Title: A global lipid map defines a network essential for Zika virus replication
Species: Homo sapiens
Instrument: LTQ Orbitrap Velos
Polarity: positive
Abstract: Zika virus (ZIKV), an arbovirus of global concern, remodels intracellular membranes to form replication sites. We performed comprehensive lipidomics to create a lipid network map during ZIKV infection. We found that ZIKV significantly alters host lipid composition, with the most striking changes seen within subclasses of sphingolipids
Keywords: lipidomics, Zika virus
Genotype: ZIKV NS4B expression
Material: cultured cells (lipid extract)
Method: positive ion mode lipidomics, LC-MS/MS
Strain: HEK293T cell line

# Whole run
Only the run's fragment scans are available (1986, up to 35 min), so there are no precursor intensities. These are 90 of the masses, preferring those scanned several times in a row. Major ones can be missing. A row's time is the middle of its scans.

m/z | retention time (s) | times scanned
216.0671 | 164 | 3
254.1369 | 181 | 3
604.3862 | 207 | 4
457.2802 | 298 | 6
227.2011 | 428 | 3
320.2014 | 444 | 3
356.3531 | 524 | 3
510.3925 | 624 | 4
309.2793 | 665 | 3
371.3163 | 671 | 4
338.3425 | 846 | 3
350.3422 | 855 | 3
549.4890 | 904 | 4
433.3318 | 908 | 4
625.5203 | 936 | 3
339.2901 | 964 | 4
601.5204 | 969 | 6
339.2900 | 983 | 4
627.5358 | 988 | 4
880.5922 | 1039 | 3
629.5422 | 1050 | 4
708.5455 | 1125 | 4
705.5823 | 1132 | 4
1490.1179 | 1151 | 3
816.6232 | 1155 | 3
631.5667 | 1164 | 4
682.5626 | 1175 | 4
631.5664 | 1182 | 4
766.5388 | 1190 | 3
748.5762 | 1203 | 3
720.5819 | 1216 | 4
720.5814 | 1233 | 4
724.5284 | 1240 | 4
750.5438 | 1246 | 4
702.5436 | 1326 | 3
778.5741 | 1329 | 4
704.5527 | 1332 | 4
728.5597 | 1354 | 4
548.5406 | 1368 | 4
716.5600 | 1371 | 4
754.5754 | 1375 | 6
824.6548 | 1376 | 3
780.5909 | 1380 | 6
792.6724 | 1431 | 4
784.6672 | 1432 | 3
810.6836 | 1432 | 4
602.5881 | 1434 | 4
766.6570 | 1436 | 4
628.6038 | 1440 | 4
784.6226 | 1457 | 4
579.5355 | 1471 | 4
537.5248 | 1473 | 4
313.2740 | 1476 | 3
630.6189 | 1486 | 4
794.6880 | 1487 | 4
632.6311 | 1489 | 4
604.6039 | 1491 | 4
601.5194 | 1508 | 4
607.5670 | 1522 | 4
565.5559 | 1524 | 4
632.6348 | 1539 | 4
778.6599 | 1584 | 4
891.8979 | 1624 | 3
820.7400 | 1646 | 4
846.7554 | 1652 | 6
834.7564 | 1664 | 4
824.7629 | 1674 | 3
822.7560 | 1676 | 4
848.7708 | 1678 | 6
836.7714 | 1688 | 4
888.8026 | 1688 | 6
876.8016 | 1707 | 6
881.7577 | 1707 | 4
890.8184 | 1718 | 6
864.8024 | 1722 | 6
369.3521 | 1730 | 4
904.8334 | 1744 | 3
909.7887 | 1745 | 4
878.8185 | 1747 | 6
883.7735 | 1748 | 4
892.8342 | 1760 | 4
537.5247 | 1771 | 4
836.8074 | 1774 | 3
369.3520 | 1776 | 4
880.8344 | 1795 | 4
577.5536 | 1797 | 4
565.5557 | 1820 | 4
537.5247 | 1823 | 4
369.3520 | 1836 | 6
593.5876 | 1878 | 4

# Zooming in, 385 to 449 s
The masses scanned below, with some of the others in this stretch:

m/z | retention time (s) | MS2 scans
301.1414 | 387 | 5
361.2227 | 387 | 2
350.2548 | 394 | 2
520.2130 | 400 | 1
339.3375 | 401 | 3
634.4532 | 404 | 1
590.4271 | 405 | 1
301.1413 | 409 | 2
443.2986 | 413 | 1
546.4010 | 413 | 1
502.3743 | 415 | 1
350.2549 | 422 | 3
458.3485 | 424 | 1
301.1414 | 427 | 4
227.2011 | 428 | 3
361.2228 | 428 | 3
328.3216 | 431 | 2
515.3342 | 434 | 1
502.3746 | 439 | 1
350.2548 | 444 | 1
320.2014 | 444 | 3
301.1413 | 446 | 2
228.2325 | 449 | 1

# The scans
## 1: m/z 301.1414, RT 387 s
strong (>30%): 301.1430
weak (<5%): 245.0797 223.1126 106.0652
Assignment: The ion is C16H22NaO4+. (p = 0.97).
Peak assignments:
- m/z 301.1430 precursor
- m/z 245.0797 C12H14NaO4+ (C4H8 lost)
- m/z 223.1126 C16H15O+

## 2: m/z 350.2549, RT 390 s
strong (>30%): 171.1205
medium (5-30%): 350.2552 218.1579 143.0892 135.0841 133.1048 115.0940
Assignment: Ranked ion formulas (unconfirmed): C18H40NOS2+ 0.21.

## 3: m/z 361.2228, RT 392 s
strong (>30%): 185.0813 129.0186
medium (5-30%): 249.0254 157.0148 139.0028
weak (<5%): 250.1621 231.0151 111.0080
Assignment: [M+H]+ of C18H32O7, probably Tributyl citrate, CCCCOC(=O)CC(O)(CC(=O)OCCCC)C(=O)OCCCC. (p = 0.89).
Candidates for C18H32O7 [M+H]+, with the chance of each:
- 0.89 Tributyl citrate, CCCCOC(=O)CC(O)(CC(=O)OCCCC)C(=O)OCCCC
- 0.11 something else
Peak assignments:
- m/z 185.0813 C9H13O4+
- m/z 129.0186 C5H5O4+
- m/z 111.0080 C5H3O3+

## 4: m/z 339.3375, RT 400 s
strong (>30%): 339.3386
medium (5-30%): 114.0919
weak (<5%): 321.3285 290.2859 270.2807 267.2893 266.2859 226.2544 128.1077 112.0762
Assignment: The ion is C21H43N2O+. (p = 0.97).
Peak assignments:
- m/z 339.3386 precursor
- m/z 321.3285 C21H41N2+ (H2O lost)
- m/z 290.2859 C20H36N+
- m/z 270.2807 C17H36NO+ (C4H7N lost)
- m/z 266.2859 C18H36N+ (C3H7NO lost)
- m/z 226.2544 C15H32N+
- m/z 128.1077 C7H14NO+
- m/z 114.0919 C6H12NO+
- m/z 112.0762 C6H10NO+

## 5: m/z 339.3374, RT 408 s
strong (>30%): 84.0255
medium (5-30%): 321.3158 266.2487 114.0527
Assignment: The ion is C21H43N2O+. A better scan would help confirm this. Much of the strong signal is not assigned to this ion.

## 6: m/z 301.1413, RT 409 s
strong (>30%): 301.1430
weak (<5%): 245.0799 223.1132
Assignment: Tentative composition C16H22NaO4+. A better scan would help confirm this. (p = 0.74).
Candidates for C16H22O4 [M+Na]+, with the chance of each:
- 0.11 Dibutyl phthalate, CCCCOC(=O)c1ccccc1C(=O)OCCCC
- 0.89 something else
Peak assignments:
- m/z 301.1430 precursor
- m/z 245.0799 C12H14NaO4+ (C4H8 lost)
- m/z 223.1132 C16H15O+

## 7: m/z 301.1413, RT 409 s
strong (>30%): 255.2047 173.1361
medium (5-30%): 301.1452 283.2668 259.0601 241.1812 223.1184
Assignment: Tentative composition C16H22NaO4+. A better scan would help confirm this. Much of the strong signal is not assigned to this ion.

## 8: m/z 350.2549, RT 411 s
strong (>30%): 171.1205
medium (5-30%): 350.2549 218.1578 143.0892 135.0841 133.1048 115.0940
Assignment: Ranked ion formulas (unconfirmed): C18H40NOS2+ 0.17.

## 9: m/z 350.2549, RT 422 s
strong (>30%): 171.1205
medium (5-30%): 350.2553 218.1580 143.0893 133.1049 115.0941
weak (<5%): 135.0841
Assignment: Ranked ion formulas (unconfirmed): C18H40NOS2+ 0.17.

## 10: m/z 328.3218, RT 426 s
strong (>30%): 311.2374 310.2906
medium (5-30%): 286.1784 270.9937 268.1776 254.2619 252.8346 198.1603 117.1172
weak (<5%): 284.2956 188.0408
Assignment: Tentative composition C20H42NO2+. Much of the strong signal is not assigned to this ion.

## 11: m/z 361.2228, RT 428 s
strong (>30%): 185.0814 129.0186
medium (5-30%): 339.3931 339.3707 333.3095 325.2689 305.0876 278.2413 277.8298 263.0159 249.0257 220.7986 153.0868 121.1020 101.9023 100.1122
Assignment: Fragments with one fitting formula: 129.0186 C5H5O4+, 121.1020 C9H13+, 100.1122 C6H14N+.

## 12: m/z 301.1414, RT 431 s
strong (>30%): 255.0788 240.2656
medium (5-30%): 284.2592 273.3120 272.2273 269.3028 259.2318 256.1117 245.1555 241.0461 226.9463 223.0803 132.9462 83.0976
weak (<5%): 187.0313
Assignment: The ion is C16H22NaO4+. This ion alone may not settle the call. Much of the strong signal is not assigned to this ion.

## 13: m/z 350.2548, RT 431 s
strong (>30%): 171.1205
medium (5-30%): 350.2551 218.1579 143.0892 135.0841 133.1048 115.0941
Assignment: Ranked ion formulas (unconfirmed): C18H40NOS2+ 0.21.

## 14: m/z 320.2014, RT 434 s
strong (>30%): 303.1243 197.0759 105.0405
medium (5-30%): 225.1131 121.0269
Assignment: The ion is C22H26NO+. A better scan would help confirm this. Much of the strong signal is not assigned to this ion.

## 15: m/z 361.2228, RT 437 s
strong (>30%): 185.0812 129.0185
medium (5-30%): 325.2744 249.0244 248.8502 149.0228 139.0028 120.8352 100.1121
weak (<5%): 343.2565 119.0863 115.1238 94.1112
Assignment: [M+H]+ of C18H32O7, probably Tributyl citrate, CCCCOC(=O)CC(O)(CC(=O)OCCCC)C(=O)OCCCC. (p = 0.86).
Candidates for C18H32O7 [M+H]+, with the chance of each:
- 0.86 Tributyl citrate, CCCCOC(=O)CC(O)(CC(=O)OCCCC)C(=O)OCCCC
- 0.14 something else
Peak assignments:
- m/z 185.0812 C9H13O4+
- m/z 129.0185 C5H5O4+
- m/z 119.0863 C9H11+

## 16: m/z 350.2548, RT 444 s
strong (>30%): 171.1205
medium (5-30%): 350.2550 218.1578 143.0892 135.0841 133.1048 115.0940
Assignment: Ranked ion formulas (unconfirmed): C18H40NOS2+ 0.17.

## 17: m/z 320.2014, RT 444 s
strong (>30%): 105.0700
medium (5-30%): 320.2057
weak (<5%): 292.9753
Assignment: Likely formula C22H22O ([M+NH4]+, ion C22H26NO+). (p = 0.73).
Candidates for C22H22O [M+NH4]+, with the chance of each:
- 0.08 3,5-bis(1-phenylethyl)phenol, CC(c1ccccc1)c1cc(O)cc(C(C)c2ccccc2)c1
- 0.04 3,4-bis(1-phenylethyl)phenol, CC(c1ccccc1)c1ccc(O)cc1C(C)c1ccccc1
- 0.88 something else
Peak assignments:
- m/z 320.2057 precursor
- m/z 105.0700 C8H9+

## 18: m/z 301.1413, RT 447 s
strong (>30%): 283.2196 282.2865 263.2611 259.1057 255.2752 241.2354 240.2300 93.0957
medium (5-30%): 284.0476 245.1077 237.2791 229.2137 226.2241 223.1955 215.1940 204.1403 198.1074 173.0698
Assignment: The ion is C16H22NaO4+. This ion alone may not settle the call. Much of the strong signal is not assigned to this ion.

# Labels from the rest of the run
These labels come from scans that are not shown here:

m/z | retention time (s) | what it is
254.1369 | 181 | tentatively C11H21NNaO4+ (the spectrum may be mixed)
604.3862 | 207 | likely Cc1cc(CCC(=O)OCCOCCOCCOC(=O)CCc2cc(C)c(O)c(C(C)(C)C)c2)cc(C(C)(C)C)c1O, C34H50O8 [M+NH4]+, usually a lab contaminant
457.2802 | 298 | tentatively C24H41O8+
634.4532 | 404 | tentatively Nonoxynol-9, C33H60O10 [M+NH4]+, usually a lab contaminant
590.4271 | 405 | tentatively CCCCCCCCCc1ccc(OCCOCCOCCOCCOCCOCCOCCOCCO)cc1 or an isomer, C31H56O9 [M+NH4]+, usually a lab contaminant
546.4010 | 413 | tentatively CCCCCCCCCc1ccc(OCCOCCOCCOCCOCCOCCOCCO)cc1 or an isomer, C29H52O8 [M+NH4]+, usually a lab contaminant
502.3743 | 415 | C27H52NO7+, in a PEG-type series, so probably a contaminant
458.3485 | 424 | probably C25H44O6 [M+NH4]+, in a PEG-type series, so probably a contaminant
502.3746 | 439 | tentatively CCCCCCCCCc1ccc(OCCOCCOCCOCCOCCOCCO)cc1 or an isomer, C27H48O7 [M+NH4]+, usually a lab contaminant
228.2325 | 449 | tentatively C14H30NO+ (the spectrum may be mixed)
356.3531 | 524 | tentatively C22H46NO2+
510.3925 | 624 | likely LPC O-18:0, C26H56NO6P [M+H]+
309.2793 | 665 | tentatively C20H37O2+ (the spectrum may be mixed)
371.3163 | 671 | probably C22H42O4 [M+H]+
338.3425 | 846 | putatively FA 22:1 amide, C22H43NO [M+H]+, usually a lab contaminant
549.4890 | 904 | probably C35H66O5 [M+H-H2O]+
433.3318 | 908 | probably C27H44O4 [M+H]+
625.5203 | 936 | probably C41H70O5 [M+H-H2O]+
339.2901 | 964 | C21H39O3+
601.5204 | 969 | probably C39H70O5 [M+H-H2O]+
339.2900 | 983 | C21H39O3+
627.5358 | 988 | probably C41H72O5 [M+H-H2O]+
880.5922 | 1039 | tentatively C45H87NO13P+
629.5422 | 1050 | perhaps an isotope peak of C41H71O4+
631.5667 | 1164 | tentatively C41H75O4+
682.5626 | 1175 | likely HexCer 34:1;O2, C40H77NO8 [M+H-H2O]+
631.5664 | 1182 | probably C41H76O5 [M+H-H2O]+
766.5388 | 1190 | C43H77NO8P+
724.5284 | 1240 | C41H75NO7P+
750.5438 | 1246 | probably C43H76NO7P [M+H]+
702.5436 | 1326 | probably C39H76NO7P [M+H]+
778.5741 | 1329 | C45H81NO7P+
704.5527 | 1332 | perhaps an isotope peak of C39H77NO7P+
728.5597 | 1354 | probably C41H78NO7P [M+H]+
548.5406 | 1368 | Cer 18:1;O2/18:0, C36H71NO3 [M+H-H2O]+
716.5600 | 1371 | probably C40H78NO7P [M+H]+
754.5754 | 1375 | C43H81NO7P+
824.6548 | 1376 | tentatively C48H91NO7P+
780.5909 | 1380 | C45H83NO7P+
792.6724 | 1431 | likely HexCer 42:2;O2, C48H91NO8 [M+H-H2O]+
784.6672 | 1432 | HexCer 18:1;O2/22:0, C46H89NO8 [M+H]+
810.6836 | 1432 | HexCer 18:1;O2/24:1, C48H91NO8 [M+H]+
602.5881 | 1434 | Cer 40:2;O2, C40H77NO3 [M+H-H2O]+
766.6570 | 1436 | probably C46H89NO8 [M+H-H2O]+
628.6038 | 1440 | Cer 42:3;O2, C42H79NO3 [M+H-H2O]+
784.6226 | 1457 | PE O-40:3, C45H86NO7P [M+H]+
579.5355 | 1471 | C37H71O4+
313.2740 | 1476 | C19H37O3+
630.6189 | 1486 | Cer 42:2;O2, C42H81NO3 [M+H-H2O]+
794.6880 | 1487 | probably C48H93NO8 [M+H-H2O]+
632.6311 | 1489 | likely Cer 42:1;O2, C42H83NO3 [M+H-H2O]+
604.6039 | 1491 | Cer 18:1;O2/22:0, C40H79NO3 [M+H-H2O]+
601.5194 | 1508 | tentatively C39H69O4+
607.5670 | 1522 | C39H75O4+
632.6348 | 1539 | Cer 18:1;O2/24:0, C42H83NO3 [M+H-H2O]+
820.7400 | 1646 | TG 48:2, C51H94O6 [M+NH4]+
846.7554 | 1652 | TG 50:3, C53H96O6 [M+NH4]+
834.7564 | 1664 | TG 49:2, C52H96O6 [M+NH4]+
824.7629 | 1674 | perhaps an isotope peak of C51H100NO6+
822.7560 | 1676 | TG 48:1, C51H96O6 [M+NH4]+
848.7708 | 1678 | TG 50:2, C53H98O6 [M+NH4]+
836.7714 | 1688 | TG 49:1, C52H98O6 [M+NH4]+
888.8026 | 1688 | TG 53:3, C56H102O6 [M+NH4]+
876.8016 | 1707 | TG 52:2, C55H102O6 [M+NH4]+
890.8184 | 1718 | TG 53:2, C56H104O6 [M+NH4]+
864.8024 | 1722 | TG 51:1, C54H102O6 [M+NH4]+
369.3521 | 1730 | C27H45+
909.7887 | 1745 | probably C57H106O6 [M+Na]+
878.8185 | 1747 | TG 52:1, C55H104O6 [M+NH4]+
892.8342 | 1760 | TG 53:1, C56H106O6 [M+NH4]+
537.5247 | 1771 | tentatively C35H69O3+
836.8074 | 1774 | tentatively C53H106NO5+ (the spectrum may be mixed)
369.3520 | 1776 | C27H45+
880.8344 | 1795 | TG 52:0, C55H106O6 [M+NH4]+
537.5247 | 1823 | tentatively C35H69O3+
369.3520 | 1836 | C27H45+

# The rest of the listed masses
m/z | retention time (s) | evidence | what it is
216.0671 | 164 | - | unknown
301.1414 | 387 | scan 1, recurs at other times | C16H22NaO4+ (perhaps background, or a peak's tail)
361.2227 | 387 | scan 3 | likely Tributyl citrate, C18H32O7 [M+H]+, usually a lab contaminant
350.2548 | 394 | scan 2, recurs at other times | unknown (perhaps background, or a peak's tail)
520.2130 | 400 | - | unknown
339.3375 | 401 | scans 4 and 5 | C21H43N2O+
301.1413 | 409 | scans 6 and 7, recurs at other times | tentatively C16H22NaO4+ (perhaps background, or a peak's tail)
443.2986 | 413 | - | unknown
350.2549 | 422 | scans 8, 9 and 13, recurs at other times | unknown (perhaps background, or a peak's tail)
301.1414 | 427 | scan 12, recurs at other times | probably C16H22NaO4+ (the spectrum may be mixed) (perhaps background, or a peak's tail)
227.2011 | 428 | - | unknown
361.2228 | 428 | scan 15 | likely Tributyl citrate, C18H32O7 [M+H]+, usually a lab contaminant
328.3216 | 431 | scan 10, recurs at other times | tentatively C20H42NO2+ (the spectrum may be mixed) (perhaps background, or a peak's tail)
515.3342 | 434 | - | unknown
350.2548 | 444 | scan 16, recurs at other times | unknown (perhaps background, or a peak's tail)
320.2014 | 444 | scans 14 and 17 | probably C22H22O [M+NH4]+
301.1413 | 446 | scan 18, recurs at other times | probably C16H22NaO4+ (the spectrum may be mixed) (perhaps background, or a peak's tail)
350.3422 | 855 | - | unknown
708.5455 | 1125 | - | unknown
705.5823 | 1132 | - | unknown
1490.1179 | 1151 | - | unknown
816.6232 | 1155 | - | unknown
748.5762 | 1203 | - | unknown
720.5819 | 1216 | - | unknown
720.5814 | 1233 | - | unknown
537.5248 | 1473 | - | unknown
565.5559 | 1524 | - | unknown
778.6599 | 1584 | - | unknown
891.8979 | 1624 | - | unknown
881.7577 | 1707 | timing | probably [M+Na]+ of the molecule that gives 876.8016 (TG 52:2)
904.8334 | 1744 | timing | probably [M+NH4]+ of the molecule that gives 909.7887 (C57H106O6)
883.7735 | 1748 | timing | probably [M+Na]+ of the molecule that gives 878.8185 (TG 52:1)
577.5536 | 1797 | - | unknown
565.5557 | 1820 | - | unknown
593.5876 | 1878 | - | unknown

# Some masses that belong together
- At 1707 s, 2 masses probably come from one molecule, TG 52:2 (C55H102O6): 876.8016 [M+NH4]+ and 881.7577 [M+Na]+.
- At 1745 s, 2 masses probably come from one molecule, C57H106O6: 909.7887 [M+Na]+ and 904.8334 [M+NH4]+.
- At 1747 s, 2 masses probably come from one molecule, TG 52:1 (C55H104O6): 878.8185 [M+NH4]+ and 883.7735 [M+Na]+.